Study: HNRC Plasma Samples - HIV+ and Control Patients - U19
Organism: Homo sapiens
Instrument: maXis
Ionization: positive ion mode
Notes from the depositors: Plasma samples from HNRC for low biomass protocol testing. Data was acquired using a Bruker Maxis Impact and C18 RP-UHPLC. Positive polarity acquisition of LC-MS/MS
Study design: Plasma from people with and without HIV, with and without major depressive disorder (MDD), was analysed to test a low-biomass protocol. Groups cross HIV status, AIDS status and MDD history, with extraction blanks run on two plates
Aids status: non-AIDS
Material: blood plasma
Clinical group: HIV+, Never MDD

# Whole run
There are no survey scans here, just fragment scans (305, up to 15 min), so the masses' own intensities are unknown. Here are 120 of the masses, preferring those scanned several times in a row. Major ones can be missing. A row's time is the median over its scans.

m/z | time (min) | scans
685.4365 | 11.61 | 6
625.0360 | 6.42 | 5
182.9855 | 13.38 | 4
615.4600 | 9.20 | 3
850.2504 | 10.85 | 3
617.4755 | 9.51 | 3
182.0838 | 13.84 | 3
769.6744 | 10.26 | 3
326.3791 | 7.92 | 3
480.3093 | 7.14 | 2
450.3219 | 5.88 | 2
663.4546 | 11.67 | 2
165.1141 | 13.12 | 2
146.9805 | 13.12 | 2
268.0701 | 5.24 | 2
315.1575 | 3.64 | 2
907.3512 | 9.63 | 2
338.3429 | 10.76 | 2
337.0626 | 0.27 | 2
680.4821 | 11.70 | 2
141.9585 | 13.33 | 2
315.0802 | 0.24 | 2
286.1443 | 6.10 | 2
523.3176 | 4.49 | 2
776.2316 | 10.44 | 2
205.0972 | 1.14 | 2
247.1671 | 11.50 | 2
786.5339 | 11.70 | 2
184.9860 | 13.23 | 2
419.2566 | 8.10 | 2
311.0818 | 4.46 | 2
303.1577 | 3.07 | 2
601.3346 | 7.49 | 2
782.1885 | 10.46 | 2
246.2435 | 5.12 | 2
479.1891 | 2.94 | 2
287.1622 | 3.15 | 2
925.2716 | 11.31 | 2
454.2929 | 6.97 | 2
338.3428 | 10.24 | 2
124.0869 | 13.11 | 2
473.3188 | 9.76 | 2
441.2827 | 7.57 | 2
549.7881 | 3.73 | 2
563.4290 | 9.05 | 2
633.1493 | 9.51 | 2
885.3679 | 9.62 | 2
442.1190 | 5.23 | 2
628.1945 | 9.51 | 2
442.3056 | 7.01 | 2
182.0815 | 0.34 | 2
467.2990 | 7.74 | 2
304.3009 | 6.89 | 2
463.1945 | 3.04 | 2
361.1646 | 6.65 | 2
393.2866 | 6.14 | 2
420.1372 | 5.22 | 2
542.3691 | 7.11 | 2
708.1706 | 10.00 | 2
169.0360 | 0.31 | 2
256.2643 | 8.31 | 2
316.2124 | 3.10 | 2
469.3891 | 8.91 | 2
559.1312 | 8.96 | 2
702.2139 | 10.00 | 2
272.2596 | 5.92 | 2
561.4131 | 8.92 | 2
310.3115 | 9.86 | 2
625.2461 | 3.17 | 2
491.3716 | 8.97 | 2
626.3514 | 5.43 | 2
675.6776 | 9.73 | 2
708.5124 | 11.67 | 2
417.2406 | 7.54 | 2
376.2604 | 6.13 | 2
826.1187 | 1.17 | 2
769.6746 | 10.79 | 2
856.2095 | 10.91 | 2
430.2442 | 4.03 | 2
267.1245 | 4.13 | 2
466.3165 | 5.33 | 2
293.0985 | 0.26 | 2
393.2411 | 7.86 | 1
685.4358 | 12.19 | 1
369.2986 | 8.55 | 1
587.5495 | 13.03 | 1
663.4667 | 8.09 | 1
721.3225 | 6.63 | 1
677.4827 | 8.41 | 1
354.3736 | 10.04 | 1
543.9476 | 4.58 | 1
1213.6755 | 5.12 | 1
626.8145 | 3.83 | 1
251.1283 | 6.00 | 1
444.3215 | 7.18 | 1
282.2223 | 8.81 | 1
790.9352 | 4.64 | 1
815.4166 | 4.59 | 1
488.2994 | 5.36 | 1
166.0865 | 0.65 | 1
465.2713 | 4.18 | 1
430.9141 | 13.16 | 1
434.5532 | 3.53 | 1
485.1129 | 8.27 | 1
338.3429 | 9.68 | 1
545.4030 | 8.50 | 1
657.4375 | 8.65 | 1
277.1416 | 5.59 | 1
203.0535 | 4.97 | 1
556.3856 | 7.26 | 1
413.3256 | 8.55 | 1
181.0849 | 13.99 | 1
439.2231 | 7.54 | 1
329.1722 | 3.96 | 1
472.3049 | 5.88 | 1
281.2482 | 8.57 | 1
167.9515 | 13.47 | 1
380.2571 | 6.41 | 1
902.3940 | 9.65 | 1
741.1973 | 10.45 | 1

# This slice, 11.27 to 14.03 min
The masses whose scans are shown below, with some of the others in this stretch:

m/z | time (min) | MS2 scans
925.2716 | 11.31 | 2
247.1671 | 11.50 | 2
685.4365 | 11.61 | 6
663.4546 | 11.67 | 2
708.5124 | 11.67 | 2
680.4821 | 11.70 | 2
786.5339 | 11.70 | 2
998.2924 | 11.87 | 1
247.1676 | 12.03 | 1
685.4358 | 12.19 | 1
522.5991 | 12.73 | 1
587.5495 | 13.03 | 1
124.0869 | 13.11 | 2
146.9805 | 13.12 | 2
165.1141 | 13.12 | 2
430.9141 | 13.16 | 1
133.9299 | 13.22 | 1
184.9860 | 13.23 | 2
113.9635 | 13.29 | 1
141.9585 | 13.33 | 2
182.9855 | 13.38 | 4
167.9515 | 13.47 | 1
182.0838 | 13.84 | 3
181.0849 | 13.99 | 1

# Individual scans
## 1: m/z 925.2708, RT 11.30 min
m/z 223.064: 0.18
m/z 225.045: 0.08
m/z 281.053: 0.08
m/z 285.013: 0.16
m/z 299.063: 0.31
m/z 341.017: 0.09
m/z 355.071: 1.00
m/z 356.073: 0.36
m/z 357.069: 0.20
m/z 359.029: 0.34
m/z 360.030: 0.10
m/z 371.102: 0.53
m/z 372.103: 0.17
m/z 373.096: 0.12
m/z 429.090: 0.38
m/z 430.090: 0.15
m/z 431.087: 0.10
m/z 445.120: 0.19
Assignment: Reads as siloxane background ion.

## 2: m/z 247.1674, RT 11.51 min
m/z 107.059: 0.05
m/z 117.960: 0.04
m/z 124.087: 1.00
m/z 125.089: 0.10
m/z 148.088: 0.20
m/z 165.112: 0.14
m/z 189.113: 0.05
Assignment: Tentative composition C12H19N6+.

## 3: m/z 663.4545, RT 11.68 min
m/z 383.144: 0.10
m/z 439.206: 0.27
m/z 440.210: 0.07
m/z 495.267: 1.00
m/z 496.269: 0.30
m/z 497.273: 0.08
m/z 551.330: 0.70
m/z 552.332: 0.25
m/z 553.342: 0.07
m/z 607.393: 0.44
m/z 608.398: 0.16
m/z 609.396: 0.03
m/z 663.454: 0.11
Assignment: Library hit: Tris(2,4-di-tert-butylphenyl)phosphate; C42H63O4P; [M+H]+; CC(C)(C)c1ccc(OP(=O)(Oc2ccc(C(C)(C)C)cc2C(C)(C)C)Oc2ccc(C(C)(C)C)cc2C(C)(C)C)c(C(C)(C)C)c1.

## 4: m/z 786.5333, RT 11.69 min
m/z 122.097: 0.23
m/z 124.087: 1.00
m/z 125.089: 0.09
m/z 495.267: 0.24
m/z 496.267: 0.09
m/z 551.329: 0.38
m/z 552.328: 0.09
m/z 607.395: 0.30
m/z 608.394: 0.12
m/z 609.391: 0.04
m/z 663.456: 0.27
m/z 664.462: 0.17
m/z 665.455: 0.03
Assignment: Low-mass fragments fit 124.087 C6H10N3+, 122.097 C8H12N+. No confident formula. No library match.

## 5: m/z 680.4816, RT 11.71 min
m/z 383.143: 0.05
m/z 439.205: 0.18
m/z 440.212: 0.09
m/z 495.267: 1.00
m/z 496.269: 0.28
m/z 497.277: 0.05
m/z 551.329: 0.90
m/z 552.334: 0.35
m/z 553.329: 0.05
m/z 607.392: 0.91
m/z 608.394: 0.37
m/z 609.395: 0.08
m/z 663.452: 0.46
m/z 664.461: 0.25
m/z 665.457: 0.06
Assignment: Appears at about the same time as scan 3, and together they fit one molecule, C42H63O4P, as [M+H]+ there and [M+NH4]+ here. Precursor loses NH3 to 663.452. Likely Tris(2,4-di-tert-butylphenyl)phosphate, CC(C)(C)c1ccc(OP(=O)(Oc2ccc(C(C)(C)C)cc2C(C)(C)C)Oc2ccc(C(C)(C)C)cc2C(C)(C)C)c(C(C)(C)C)c1 (C42H63O4P, [M+NH4]+). Class: Organic phosphoric acids and derivatives.
Chance of each structure for C42H63O4P [M+NH4]+: Tris(2,4-di-tert-butylphenyl)phosphate, CC(C)(C)c1ccc(OP(=O)(Oc2ccc(C(C)(C)C)cc2C(C)(C)C)Oc2ccc(C(C)(C)C)cc2C(C)(C)C)c(C(C)(C)C)c1 (0.80) | something else (0.20)

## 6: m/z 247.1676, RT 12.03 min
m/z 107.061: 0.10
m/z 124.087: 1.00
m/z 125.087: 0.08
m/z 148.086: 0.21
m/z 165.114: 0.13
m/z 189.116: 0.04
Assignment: Peaks explained: 165.114 C8H13N4+, 148.086 C8H10N3+, 124.087 C6H10N3+, 107.061 C6H7N2+. Tentative composition C12H19N6+.

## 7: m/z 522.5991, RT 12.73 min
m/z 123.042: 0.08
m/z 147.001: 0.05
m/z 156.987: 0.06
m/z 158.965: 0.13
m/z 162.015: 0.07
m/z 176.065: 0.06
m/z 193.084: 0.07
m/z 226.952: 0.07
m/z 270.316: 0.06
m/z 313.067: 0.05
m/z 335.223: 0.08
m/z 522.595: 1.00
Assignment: Tentative composition C36H76N+.

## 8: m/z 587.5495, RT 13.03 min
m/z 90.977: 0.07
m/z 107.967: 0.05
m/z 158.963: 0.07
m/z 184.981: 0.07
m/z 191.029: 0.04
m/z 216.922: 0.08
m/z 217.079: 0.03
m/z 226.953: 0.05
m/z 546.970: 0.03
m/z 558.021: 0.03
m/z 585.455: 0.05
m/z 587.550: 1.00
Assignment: Reads as inorganic or metal-containing ion.

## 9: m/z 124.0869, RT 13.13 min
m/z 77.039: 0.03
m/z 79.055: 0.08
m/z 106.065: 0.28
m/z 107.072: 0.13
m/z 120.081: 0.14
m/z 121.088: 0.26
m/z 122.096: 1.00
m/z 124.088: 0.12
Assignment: Composition C6H10N3+; not identified further. May be an in-source fragment. Some main peaks are unassigned, so the spectrum may be mixed.

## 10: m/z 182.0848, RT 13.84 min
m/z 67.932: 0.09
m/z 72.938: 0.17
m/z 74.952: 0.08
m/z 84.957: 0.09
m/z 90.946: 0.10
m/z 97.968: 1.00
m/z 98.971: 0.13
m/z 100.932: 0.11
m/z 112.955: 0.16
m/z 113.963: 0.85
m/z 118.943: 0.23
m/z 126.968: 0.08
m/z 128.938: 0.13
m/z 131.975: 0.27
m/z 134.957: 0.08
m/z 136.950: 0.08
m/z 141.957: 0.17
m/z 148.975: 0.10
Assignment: Reads as inorganic or metal-containing ion.

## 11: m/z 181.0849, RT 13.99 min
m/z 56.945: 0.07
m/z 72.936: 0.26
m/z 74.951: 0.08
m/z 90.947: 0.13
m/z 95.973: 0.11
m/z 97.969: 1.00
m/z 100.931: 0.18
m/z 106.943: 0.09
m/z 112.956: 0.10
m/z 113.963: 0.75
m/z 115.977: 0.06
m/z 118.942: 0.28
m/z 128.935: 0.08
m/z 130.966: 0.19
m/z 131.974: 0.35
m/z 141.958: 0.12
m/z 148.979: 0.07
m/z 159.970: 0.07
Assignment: Reads as inorganic or metal-containing ion.

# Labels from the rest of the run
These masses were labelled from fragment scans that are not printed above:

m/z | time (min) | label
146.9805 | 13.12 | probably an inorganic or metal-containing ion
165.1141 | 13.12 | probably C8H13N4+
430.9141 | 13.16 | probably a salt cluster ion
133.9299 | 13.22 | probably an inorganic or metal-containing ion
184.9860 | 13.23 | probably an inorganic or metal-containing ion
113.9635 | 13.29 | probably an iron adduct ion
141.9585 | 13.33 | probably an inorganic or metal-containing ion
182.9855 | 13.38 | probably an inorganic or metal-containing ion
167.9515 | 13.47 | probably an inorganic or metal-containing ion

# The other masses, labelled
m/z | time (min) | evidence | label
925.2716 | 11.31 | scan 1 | probably a siloxane background ion
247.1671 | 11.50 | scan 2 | tentatively C12H19N6+
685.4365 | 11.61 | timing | probably [M+Na]+ of the molecule that gives 663.4546 (putatively Tris(2,4-di-tert-butylphenyl)phosphate), usually a lab contaminant
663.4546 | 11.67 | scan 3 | putatively Tris(2,4-di-tert-butylphenyl)phosphate, C42H63O4P [M+H]+, usually a lab contaminant
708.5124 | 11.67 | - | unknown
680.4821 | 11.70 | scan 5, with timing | probably [M+NH4]+ of the molecule that gives 663.4546 (putatively Tris(2,4-di-tert-butylphenyl)phosphate), usually a lab contaminant
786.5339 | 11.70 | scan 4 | unknown
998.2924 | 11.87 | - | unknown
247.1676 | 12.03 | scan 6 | tentatively C12H19N6+
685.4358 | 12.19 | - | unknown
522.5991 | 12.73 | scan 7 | tentatively C36H76N+
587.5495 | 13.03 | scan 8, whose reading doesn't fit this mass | unknown
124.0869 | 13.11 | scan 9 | probably C6H10N3+ (the spectrum may be mixed)
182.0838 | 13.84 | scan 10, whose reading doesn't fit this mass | unknown
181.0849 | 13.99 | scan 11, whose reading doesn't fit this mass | unknown

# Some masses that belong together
- At 11.67 min, 3 masses probably come from one molecule, putatively Tris(2,4-di-tert-butylphenyl)phosphate (C42H63O4P), usually a lab contaminant: 663.4546 [M+H]+, 685.4365 [M+Na]+ and 680.4821 [M+NH4]+.